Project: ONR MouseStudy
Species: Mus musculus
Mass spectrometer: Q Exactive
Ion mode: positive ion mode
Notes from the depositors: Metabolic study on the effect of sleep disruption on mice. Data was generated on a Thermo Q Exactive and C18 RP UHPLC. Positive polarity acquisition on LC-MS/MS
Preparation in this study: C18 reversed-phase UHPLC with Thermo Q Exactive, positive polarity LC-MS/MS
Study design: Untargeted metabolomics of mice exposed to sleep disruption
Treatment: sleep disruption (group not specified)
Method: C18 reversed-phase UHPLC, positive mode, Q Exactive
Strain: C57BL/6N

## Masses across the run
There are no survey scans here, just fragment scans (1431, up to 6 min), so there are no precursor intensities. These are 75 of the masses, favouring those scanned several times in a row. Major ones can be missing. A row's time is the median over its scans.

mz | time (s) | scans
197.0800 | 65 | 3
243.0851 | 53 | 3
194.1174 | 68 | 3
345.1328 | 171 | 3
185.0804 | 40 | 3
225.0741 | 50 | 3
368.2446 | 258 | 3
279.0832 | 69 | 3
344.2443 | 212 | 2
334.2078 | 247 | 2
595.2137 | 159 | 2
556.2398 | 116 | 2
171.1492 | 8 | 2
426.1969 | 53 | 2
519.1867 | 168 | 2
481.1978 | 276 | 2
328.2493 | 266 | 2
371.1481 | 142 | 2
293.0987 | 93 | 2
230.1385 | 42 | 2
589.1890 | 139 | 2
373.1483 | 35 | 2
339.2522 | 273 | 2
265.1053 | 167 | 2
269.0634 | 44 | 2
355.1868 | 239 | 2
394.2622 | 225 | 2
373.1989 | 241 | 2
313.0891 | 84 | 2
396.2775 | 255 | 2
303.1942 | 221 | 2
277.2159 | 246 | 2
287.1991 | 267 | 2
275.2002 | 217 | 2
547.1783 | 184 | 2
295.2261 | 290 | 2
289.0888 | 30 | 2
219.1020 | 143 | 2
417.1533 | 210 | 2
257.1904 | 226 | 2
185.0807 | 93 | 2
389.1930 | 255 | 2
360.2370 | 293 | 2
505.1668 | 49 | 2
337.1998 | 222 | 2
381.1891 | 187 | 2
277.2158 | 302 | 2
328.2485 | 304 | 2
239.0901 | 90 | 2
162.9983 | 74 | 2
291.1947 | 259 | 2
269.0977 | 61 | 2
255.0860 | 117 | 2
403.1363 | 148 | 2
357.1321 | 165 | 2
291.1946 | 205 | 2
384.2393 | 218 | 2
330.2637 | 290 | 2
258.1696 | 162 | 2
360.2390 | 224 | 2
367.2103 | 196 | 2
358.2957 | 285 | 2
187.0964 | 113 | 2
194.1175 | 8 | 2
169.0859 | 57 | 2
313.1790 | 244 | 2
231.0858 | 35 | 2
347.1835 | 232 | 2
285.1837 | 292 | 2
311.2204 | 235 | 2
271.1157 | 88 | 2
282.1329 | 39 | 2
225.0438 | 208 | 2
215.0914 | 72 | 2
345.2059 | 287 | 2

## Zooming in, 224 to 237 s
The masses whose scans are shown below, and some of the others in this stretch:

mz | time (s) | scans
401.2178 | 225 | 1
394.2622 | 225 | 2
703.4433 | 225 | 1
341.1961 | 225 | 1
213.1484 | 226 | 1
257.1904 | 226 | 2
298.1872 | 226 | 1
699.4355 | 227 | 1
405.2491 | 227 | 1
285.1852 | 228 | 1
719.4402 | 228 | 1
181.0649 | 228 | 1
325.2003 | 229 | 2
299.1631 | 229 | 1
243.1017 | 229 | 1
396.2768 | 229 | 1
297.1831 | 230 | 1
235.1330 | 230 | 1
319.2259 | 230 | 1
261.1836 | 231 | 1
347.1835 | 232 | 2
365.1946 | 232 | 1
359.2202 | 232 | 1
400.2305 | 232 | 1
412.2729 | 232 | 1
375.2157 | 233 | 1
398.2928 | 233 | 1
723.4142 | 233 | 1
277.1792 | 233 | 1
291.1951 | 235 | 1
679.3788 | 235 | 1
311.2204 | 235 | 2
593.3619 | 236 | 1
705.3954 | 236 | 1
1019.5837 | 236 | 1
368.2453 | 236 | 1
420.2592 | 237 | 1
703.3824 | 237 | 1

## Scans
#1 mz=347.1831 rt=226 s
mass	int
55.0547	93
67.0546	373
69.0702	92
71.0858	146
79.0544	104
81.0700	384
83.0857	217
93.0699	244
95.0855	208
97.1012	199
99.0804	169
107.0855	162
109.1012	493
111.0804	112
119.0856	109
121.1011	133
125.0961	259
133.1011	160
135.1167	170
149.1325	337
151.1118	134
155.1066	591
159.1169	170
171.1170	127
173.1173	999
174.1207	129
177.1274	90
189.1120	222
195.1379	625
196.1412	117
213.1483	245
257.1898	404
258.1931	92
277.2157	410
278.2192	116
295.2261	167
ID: Ion formula C20H27O5+; adduct and structure open.
Annotated peaks:
  m/z 257.1898 C18H25O+ (loss of C2H2O4)
  m/z 213.1483 C12H21O3+
  m/z 195.1379 C12H19O2+
  m/z 189.1120 C9H17O4+
  m/z 177.1274 C12H17O+
  m/z 173.1173 C9H17O3+
  m/z 171.1170 C13H15+
  m/z 159.1169 C12H15+
  m/z 155.1066 C9H15O2+
  m/z 151.1118 C10H15O+
  m/z 149.1325 C11H17+
  m/z 135.1167 C10H15+
  m/z 133.1011 C10H13+
  m/z 125.0961 C8H13O+
  m/z 121.1011 C9H13+
  m/z 119.0856 C9H11+
  m/z 111.0804 C7H11O+
  m/z 109.1012 C8H13+
  m/z 107.0855 C8H11+
  m/z 99.0804 C6H11O+
  m/z 97.1012 C7H13+
  m/z 95.0855 C7H11+
  m/z 93.0699 C7H9+
  m/z 83.0857 C6H11+
  m/z 81.0700 C6H9+
  m/z 79.0544 C6H7+
  m/z 71.0858 C5H11+
  m/z 69.0702 C5H9+
  m/z 67.0546 C5H7+
  m/z 55.0547 C4H7+

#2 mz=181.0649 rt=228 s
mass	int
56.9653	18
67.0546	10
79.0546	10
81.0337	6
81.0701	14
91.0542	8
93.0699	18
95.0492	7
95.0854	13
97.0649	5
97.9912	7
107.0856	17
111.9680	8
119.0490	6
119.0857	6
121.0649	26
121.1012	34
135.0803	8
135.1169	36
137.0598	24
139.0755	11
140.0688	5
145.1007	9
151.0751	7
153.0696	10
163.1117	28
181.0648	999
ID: Ion formula probably C13H9O+. This spectrum alone may not be enough to confirm it.

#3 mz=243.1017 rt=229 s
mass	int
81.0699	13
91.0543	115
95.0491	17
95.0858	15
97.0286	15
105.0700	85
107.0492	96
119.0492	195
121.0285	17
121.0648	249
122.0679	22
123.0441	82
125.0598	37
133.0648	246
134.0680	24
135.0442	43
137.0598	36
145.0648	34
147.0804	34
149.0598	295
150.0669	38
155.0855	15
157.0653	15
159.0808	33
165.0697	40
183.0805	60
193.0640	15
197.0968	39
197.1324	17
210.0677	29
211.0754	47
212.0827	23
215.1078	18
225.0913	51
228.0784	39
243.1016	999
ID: Likely Pinostilbene, COc1cc(O)cc(C=Cc2ccc(O)cc2)c1 or a close isomer (C15H14O3, [M+H]+).
Annotated peaks:
  m/z 243.1016 precursor
  m/z 228.0784 C14H12O3+•
  m/z 225.0913 C15H13O2+ (loss of H2O)
  m/z 215.1078 C14H15O2+ (loss of CO)
  m/z 211.0754 C14H11O2+ (loss of CH4O)
  m/z 197.0968 C14H13O+ (loss of CH2O2)
  m/z 193.0640 C14H9O+
  m/z 183.0805 C13H11O+ (loss of C2H4O2)
  m/z 165.0697 C13H9+ (loss of C2H6O3)
  m/z 159.0808 C11H11O+ (loss of C4H4O2)
  m/z 157.0653 C11H9O+ (loss of C4H6O2)
  m/z 155.0855 C12H11+ (loss of C3H4O3)
  m/z 150.0669 C9H10O2+•
  m/z 149.0598 C9H9O2+ (loss of C6H6O)
  m/z 147.0804 C10H11O+ (loss of C5H4O2)
  m/z 145.0648 C10H9O+ (loss of C5H6O2)
  m/z 137.0598 C8H9O2+
  m/z 135.0442 C8H7O2+
  m/z 133.0648 C9H9O+
  m/z 125.0598 C7H9O2+
  m/z 123.0441 C7H7O2+
  m/z 121.0648 C8H9O+
  m/z 121.0285 C7H5O2+
  m/z 119.0492 C8H7O+
  m/z 107.0492 C7H7O+
  m/z 105.0700 C8H9+
  m/z 97.0286 C5H5O2+
  m/z 95.0858 C7H11+
  m/z 95.0491 C6H7O+
  m/z 91.0543 C7H7+
  m/z 81.0699 C6H9+
Structure candidates for C15H14O3 [M+H]+, most likely first:
  Pinostilbene, COc1cc(O)cc(C=Cc2ccc(O)cc2)c1, p=0.37
  3-[2-(2-hydroxyphenyl)ethenyl]-5-methoxyphenol, COc1cc(O)cc(C=Cc2ccccc2O)c1, p=0.11
  Desoxyrhapontigenin, COc1ccc(C=Cc2cc(O)cc(O)c2)cc1, p=0.05
  3-[(E)-2-(3-hydroxyphenyl)ethenyl]-5-methoxyphenol, COc1cc(O)cc(C=Cc2cccc(O)c2)c1, p=0.03
  something else, p=0.44

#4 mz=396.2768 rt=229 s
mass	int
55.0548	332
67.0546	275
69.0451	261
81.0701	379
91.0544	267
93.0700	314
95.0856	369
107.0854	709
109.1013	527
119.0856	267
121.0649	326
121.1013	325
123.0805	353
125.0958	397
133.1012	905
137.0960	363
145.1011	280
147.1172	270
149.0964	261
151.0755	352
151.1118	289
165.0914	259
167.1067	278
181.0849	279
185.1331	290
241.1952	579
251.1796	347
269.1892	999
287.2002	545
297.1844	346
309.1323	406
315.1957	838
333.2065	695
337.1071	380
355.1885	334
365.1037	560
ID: Low-mass fragments fit 151.1118 C10H15O+, 149.0964 C10H13O+, 147.1172 C11H15+, 145.1011 C11H13+, 133.1012 C10H13+, 123.0805 C8H11O+, 121.1013 C9H13+, 121.0649 C8H9O+, 119.0856 C9H11+, 109.1013 C8H13+, 107.0854 C8H11+, 95.0856 C7H11+, 93.0700 C7H9+, 91.0544 C7H7+, 81.0701 C6H9+, 69.0451 C3H5N2+, 67.0546 C5H7+, 55.0548 C4H7+.

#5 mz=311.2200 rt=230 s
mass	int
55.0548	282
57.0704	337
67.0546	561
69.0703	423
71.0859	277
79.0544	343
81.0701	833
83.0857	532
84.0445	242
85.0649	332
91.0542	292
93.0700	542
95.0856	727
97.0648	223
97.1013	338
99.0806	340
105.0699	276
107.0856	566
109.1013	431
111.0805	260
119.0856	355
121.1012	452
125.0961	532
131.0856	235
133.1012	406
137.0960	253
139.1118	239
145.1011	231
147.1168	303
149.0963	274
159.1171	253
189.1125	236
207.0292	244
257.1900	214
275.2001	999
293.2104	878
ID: Ion formula C18H31O4+; adduct and structure open.
Annotated peaks:
  m/z 293.2104 C18H29O3+ (loss of H2O)
  m/z 275.2001 C18H27O2+ (loss of 2 H2O)
  m/z 257.1900 C18H25O+ (loss of 3 H2O)
  m/z 189.1125 C9H17O4+
  m/z 159.1171 C12H15+
  m/z 149.0963 C10H13O+
  m/z 147.1168 C11H15+
  m/z 145.1011 C11H13+
  m/z 139.1118 C9H15O+
  m/z 137.0960 C9H13O+
  m/z 133.1012 C10H13+
  m/z 131.0856 C10H11+
  m/z 125.0961 C8H13O+
  m/z 121.1012 C9H13+
  m/z 119.0856 C9H11+
  m/z 111.0805 C7H11O+
  m/z 109.1013 C8H13+
  m/z 107.0856 C8H11+
  m/z 105.0699 C8H9+
  m/z 99.0806 C6H11O+
  m/z 97.1013 C7H13+
  m/z 97.0648 C6H9O+
  m/z 95.0856 C7H11+
  m/z 93.0700 C7H9+
  m/z 91.0542 C7H7+
  m/z 85.0649 C5H9O+
  m/z 83.0857 C6H11+
  m/z 81.0701 C6H9+
  m/z 79.0544 C6H7+
  m/z 71.0859 C5H11+
  m/z 69.0703 C5H9+
  m/z 67.0546 C5H7+
  m/z 57.0704 C4H9+
  m/z 55.0548 C4H7+

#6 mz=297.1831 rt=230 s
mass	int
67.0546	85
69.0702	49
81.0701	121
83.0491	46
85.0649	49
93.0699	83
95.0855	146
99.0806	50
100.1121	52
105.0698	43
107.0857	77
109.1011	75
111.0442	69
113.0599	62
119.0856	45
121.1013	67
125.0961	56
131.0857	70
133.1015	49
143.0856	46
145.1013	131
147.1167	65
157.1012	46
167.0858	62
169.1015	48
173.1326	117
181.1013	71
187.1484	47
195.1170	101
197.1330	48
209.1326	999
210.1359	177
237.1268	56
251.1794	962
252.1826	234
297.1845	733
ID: Ion formula C20H25O2+; adduct and structure open.
Annotated peaks:
  m/z 297.1845 precursor
  m/z 251.1794 C19H23+ (loss of CH2O2)
  m/z 237.1268 C17H17O+ (loss of C3H8O)
  m/z 209.1326 C16H17+ (loss of C4H8O2)
  m/z 197.1330 C15H17+
  m/z 195.1170 C15H15+
  m/z 187.1484 C14H19+
  m/z 181.1013 C14H13+
  m/z 173.1326 C13H17+
  m/z 169.1015 C13H13+
  m/z 167.0858 C13H11+
  m/z 157.1012 C12H13+
  m/z 147.1167 C11H15+
  m/z 145.1013 C11H13+
  m/z 143.0856 C11H11+
  m/z 133.1015 C10H13+
  m/z 131.0857 C10H11+
  m/z 125.0961 C8H13O+
  m/z 121.1013 C9H13+
  m/z 119.0856 C9H11+
  m/z 113.0599 C6H9O2+
  m/z 111.0442 C6H7O2+
  m/z 109.1011 C8H13+
  m/z 107.0857 C8H11+
  m/z 105.0698 C8H9+
  m/z 99.0806 C6H11O+
  m/z 95.0855 C7H11+
  m/z 93.0699 C7H9+
  m/z 85.0649 C5H9O+
  m/z 83.0491 C5H7O+
  m/z 81.0701 C6H9+
  m/z 69.0702 C5H9+
  m/z 67.0546 C5H7+

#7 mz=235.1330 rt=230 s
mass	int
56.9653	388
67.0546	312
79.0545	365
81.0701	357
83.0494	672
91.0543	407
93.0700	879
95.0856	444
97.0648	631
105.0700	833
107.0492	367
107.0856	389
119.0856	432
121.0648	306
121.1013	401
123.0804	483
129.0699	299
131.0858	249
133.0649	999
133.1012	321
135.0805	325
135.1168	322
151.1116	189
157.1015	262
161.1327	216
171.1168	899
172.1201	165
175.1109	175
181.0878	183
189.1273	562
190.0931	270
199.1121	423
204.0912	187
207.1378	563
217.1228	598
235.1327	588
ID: Ion formula C14H19O3+; adduct and structure open.
Annotated peaks:
  m/z 235.1327 precursor
  m/z 217.1228 C14H17O2+ (loss of H2O)
  m/z 207.1378 C13H19O2+ (loss of CO)
  m/z 199.1121 C14H15O+ (loss of 2 H2O)
  m/z 189.1273 C13H17O+ (loss of CH2O2)
  m/z 175.1109 C12H15O+ (loss of C2H4O2)
  m/z 171.1168 C13H15+ (loss of CH2O2 + H2O)
  m/z 161.1327 C12H17+ (loss of C2H2O3)
  m/z 157.1015 C12H13+ (loss of C2H6O3)
  m/z 151.1116 C10H15O+ (loss of C4H4O2)
  m/z 135.1168 C10H15+
  m/z 135.0805 C9H11O+
  m/z 133.1012 C10H13+
  m/z 133.0649 C9H9O+
  m/z 131.0858 C10H11+
  m/z 129.0699 C10H9+
  m/z 123.0804 C8H11O+
  m/z 121.1013 C9H13+
  m/z 121.0648 C8H9O+
  m/z 119.0856 C9H11+
  m/z 107.0856 C8H11+
  m/z 107.0492 C7H7O+
  m/z 105.0700 C8H9+
  m/z 97.0648 C6H9O+
  m/z 95.0856 C7H11+
  m/z 93.0700 C7H9+
  m/z 91.0543 C7H7+
  m/z 83.0494 C5H7O+
  m/z 81.0701 C6H9+
  m/z 79.0545 C6H7+
  m/z 67.0546 C5H7+

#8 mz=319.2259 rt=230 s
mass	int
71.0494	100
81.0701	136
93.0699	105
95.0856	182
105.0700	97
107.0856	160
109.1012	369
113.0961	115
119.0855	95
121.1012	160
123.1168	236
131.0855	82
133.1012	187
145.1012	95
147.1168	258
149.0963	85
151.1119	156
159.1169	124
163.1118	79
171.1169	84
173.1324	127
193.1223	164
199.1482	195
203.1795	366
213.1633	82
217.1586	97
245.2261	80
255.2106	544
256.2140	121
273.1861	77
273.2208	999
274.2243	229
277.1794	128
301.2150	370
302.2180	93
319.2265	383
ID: Ion formula C20H31O3+; adduct and structure open.
Annotated peaks:
  m/z 319.2265 precursor
  m/z 301.2150 C20H29O2+ (loss of H2O)
  m/z 277.1794 C17H25O3+ (loss of C3H6)
  m/z 273.2208 C19H29O+ (loss of CH2O2)
  m/z 273.1861 C18H25O2+ (loss of C2H6O)
  m/z 255.2106 C19H27+ (loss of CH2O2 + H2O)
  m/z 245.2261 C18H29+ (loss of C2H2O3)
  m/z 217.1586 C15H21O+
  m/z 213.1633 C16H21+
  m/z 203.1795 C15H23+
  m/z 199.1482 C15H19+
  m/z 193.1223 C12H17O2+
  m/z 173.1324 C13H17+
  m/z 171.1169 C13H15+
  m/z 163.1118 C11H15O+
  m/z 159.1169 C12H15+
  m/z 151.1119 C10H15O+
  m/z 149.0963 C10H13O+
  m/z 147.1168 C11H15+
  m/z 145.1012 C11H13+
  m/z 133.1012 C10H13+
  m/z 131.0855 C10H11+
  m/z 123.1168 C9H15+
  m/z 121.1012 C9H13+
  m/z 119.0855 C9H11+
  m/z 113.0961 C7H13O+
  m/z 109.1012 C8H13+
  m/z 107.0856 C8H11+
  m/z 105.0700 C8H9+
  m/z 95.0856 C7H11+
  m/z 93.0699 C7H9+
  m/z 81.0701 C6H9+
  m/z 71.0494 C4H7O+

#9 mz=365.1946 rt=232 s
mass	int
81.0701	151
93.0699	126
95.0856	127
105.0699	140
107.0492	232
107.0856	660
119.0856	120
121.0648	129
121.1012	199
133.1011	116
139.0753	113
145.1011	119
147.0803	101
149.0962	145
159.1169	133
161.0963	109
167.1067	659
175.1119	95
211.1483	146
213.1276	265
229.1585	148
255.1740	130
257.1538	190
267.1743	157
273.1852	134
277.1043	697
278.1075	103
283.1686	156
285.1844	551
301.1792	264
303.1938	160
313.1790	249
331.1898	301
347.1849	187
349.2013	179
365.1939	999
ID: Ion formula C20H29O6+; adduct and structure open.
Annotated peaks:
  m/z 365.1939 precursor
  m/z 347.1849 C20H27O5+ (loss of H2O)
  m/z 303.1938 C19H27O3+ (loss of CH2O3)
  m/z 301.1792 C19H25O3+ (loss of CH2O2 + H2O)
  m/z 285.1844 C19H25O2+ (loss of CH4O4)
  m/z 283.1686 C19H23O2+
  m/z 273.1852 C18H25O2+ (loss of C2H4O4)
  m/z 267.1743 C19H23O+
  m/z 257.1538 C17H21O2+
  m/z 255.1740 C18H23O+
  m/z 229.1585 C16H21O+
  m/z 213.1276 C15H17O+
  m/z 211.1483 C16H19+
  m/z 175.1119 C12H15O+
  m/z 167.1067 C10H15O2+
  m/z 161.0963 C11H13O+
  m/z 159.1169 C12H15+
  m/z 149.0962 C10H13O+
  m/z 147.0803 C10H11O+
  m/z 145.1011 C11H13+
  m/z 139.0753 C8H11O2+
  m/z 133.1011 C10H13+
  m/z 121.1012 C9H13+
  m/z 121.0648 C8H9O+
  m/z 119.0856 C9H11+
  m/z 107.0856 C8H11+
  m/z 107.0492 C7H7O+
  m/z 105.0699 C8H9+
  m/z 95.0856 C7H11+
  m/z 93.0699 C7H9+
  m/z 81.0701 C6H9+

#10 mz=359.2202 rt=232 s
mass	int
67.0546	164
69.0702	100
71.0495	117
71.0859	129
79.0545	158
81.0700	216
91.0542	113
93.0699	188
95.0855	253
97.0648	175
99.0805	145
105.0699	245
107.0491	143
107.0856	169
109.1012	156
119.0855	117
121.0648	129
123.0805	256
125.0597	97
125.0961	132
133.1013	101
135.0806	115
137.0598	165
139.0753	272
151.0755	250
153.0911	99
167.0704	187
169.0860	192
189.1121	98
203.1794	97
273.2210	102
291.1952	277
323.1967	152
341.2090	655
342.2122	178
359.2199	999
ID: Ion formula probably C20H32NaO4+. This scan alone may not settle the call.
Annotated peaks:
  m/z 359.2199 precursor
  m/z 341.2090 C20H30NaO3+ (loss of H2O)
  m/z 291.1952 C18H27O3+ (loss of C2H5NaO)
  m/z 273.2210 C19H29O+ (loss of CH3NaO3)
  m/z 203.1794 C15H23+
  m/z 189.1121 C9H17O4+
  m/z 169.0860 C9H13O3+
  m/z 167.0704 C9H11O3+
  m/z 153.0911 C9H13O2+
  m/z 151.0755 C9H11O2+
  m/z 139.0753 C8H11O2+
  m/z 137.0598 C8H9O2+
  m/z 135.0806 C9H11O+
  m/z 133.1013 C10H13+
  m/z 125.0961 C8H13O+
  m/z 125.0597 C7H9O2+
  m/z 123.0805 C8H11O+
  m/z 121.0648 C8H9O+
  m/z 119.0855 C9H11+
  m/z 109.1012 C8H13+
  m/z 107.0856 C8H11+
  m/z 107.0491 C7H7O+
  m/z 105.0699 C8H9+
  m/z 99.0805 C6H11O+
  m/z 97.0648 C6H9O+
  m/z 95.0855 C7H11+
  m/z 93.0699 C7H9+
  m/z 91.0542 C7H7+
  m/z 81.0700 C6H9+
  m/z 79.0545 C6H7+
  m/z 71.0859 C5H11+
  m/z 71.0495 C4H7O+
  m/z 69.0702 C5H9+
  m/z 67.0546 C5H7+

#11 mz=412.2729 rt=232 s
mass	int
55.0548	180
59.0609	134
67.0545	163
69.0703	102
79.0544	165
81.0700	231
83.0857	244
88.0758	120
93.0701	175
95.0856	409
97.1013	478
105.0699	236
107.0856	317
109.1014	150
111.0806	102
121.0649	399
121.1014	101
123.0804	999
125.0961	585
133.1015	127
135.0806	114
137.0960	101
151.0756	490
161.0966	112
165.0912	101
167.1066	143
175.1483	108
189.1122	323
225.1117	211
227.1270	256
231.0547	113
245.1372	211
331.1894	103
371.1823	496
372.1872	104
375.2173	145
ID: Low-mass fragments fit 135.0806 C9H11O+, 133.1015 C10H13+, 121.1014 C9H13+, 121.0649 C8H9O+, 111.0806 C7H11O+, 109.1014 C8H13+, 107.0856 C8H11+, 105.0699 C8H9+, 97.1013 C7H13+, 95.0856 C7H11+, 93.0701 C7H9+, 88.0758 C4H10NO+, 83.0857 C6H11+, 81.0700 C6H9+, 79.0544 C6H7+, 69.0703 C5H9+, 67.0545 C5H7+, 59.0609 C2H7N2+, 55.0548 C4H7+.

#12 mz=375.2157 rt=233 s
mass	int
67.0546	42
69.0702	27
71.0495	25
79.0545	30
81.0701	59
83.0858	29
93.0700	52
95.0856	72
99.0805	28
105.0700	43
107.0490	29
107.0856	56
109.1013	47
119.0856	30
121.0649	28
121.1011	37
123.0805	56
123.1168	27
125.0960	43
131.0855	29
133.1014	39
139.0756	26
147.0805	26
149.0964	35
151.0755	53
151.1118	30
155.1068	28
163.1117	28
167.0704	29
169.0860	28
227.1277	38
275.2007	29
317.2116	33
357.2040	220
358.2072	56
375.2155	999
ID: Ion formula probably C20H32NaO5+. This scan alone may not settle the call.
Annotated peaks:
  m/z 375.2155 precursor
  m/z 357.2040 C20H30NaO4+ (loss of H2O)
  m/z 317.2116 C20H29O3+
  m/z 275.2007 C18H27O2+
  m/z 227.1277 C12H19O4+
  m/z 169.0860 C9H13O3+
  m/z 167.0704 C9H11O3+
  m/z 163.1117 C11H15O+
  m/z 155.1068 C9H15O2+
  m/z 151.1118 C10H15O+
  m/z 151.0755 C9H11O2+
  m/z 149.0964 C10H13O+
  m/z 147.0805 C10H11O+
  m/z 139.0756 C8H11O2+
  m/z 133.1014 C10H13+
  m/z 131.0855 C10H11+
  m/z 125.0960 C8H13O+
  m/z 123.1168 C9H15+
  m/z 123.0805 C8H11O+
  m/z 121.1011 C9H13+
  m/z 121.0649 C8H9O+
  m/z 119.0856 C9H11+
  m/z 109.1013 C8H13+
  m/z 107.0856 C8H11+
  m/z 107.0490 C7H7O+
  m/z 105.0700 C8H9+
  m/z 99.0805 C6H11O+
  m/z 95.0856 C7H11+
  m/z 93.0700 C7H9+
  m/z 83.0858 C6H11+
  m/z 81.0701 C6H9+
  m/z 79.0545 C6H7+
  m/z 71.0495 C4H7O+
  m/z 69.0702 C5H9+
  m/z 67.0546 C5H7+
Structure candidates for C20H32O5 [M+Na]+, most likely first:
  Prostaglandin H2, CCCCCC(O)C=CC1C2CC(OO2)C1CC=CCCCC(=O)O, p=0.07
  Thromboxane A2, CCCCCC(O)C=CC1OC2CC(O2)C1CC=CCCCC(=O)O, p=0.05
  something else, p=0.88

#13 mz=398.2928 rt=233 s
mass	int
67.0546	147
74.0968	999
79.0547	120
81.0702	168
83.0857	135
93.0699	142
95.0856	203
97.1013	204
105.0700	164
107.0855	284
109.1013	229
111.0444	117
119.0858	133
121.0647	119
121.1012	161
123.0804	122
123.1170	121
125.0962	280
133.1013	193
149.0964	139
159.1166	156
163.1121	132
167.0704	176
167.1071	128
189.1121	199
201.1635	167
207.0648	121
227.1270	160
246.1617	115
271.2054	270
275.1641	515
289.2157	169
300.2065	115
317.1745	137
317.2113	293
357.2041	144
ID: Low-mass fragments fit 163.1121 C11H15O+, 159.1166 C12H15+, 149.0964 C10H13O+, 133.1013 C10H13+, 125.0962 C8H13O+, 123.1170 C9H15+, 121.1012 C9H13+, 119.0858 C9H11+, 111.0444 C6H7O2+, 109.1013 C8H13+, 107.0855 C8H11+, 105.0700 C8H9+, 97.1013 C7H13+, 95.0856 C7H11+, 93.0699 C7H9+, 83.0857 C6H11+, 81.0702 C6H9+, 79.0547 C6H7+, 74.0968 C4H12N+, 67.0546 C5H7+.

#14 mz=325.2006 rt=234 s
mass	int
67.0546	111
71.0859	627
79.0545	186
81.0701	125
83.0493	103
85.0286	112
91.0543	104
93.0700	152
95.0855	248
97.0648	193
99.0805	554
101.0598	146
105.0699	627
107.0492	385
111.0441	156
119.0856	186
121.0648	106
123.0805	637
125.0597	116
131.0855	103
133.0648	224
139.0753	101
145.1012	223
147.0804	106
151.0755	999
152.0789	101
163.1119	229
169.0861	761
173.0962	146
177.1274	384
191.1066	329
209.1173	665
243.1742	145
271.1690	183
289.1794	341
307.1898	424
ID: Ion formula C18H29O5+; adduct and structure open.
Annotated peaks:
  m/z 307.1898 C18H27O4+ (loss of H2O)
  m/z 289.1794 C18H25O3+ (loss of 2 H2O)
  m/z 271.1690 C18H23O2+ (loss of 3 H2O)
  m/z 243.1742 C17H23O+
  m/z 209.1173 C12H17O3+
  m/z 191.1066 C12H15O2+
  m/z 177.1274 C12H17O+
  m/z 173.0962 C12H13O+
  m/z 169.0861 C9H13O3+
  m/z 163.1119 C11H15O+
  m/z 151.0755 C9H11O2+
  m/z 147.0804 C10H11O+
  m/z 145.1012 C11H13+
  m/z 139.0753 C8H11O2+
  m/z 133.0648 C9H9O+
  m/z 131.0855 C10H11+
  m/z 125.0597 C7H9O2+
  m/z 123.0805 C8H11O+
  m/z 121.0648 C8H9O+
  m/z 119.0856 C9H11+
  m/z 111.0441 C6H7O2+
  m/z 107.0492 C7H7O+
  m/z 105.0699 C8H9+
  m/z 101.0598 C5H9O2+
  m/z 99.0805 C6H11O+
  m/z 97.0648 C6H9O+
  m/z 95.0855 C7H11+
  m/z 93.0700 C7H9+
  m/z 91.0543 C7H7+
  m/z 85.0286 C4H5O2+
  m/z 83.0493 C5H7O+
  m/z 81.0701 C6H9+
  m/z 79.0545 C6H7+
  m/z 71.0859 C5H11+
  m/z 67.0546 C5H7+

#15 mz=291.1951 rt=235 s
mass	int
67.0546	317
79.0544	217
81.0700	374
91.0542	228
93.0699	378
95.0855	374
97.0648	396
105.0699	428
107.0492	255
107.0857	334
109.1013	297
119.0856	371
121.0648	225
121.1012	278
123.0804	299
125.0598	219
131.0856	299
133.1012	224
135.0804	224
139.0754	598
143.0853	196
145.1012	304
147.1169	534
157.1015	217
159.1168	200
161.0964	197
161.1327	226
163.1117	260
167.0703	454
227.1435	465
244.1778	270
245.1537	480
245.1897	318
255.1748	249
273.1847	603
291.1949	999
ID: Ion formula C18H27O3+; adduct and structure open.
Annotated peaks:
  m/z 291.1949 precursor
  m/z 273.1847 C18H25O2+ (loss of H2O)
  m/z 255.1748 C18H23O+ (loss of 2 H2O)
  m/z 245.1897 C17H25O+ (loss of CH2O2)
  m/z 245.1537 C16H21O2+ (loss of C2H6O)
  m/z 227.1435 C16H19O+
  m/z 167.0703 C9H11O3+
  m/z 163.1117 C11H15O+
  m/z 161.1327 C12H17+
  m/z 161.0964 C11H13O+
  m/z 159.1168 C12H15+
  m/z 157.1015 C12H13+
  m/z 147.1169 C11H15+
  m/z 145.1012 C11H13+
  m/z 143.0853 C11H11+
  m/z 139.0754 C8H11O2+
  m/z 135.0804 C9H11O+
  m/z 133.1012 C10H13+
  m/z 131.0856 C10H11+
  m/z 125.0598 C7H9O2+
  m/z 123.0804 C8H11O+
  m/z 121.1012 C9H13+
  m/z 121.0648 C8H9O+
  m/z 119.0856 C9H11+
  m/z 109.1013 C8H13+
  m/z 107.0857 C8H11+
  m/z 107.0492 C7H7O+
  m/z 105.0699 C8H9+
  m/z 97.0648 C6H9O+
  m/z 95.0855 C7H11+
  m/z 93.0699 C7H9+
  m/z 91.0542 C7H7+
  m/z 81.0700 C6H9+
  m/z 79.0544 C6H7+
  m/z 67.0546 C5H7+

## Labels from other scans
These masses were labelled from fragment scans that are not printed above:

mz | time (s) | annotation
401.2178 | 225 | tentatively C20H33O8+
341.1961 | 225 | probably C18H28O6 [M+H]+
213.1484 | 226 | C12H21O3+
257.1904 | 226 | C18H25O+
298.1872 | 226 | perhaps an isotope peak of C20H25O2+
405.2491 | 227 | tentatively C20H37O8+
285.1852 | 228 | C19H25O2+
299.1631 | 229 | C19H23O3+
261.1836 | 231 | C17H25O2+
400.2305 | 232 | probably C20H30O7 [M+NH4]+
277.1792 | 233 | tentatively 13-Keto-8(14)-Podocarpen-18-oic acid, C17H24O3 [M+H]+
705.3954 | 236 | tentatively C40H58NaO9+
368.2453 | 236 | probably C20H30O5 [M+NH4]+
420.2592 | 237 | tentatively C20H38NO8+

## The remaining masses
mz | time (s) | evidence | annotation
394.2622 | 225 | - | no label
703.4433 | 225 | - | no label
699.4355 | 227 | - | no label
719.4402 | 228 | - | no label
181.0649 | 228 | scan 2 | tentatively C13H9O+
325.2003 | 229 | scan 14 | C18H29O5+
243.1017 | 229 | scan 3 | likely Pinostilbene or an isomer, C15H14O3 [M+H]+
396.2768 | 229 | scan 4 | no label
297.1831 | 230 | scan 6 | C20H25O2+
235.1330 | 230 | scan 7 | C14H19O3+
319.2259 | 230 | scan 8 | C20H31O3+
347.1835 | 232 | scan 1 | C20H27O5+
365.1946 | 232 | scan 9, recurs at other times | C20H29O6+ (perhaps background, or a peak's tail)
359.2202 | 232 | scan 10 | tentatively C20H32NaO4+
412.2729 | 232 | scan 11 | no label
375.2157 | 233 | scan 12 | tentatively C20H32NaO5+
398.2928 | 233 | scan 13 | no label
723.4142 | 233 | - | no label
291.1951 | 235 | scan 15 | C18H27O3+
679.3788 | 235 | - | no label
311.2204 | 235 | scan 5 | C18H31O4+
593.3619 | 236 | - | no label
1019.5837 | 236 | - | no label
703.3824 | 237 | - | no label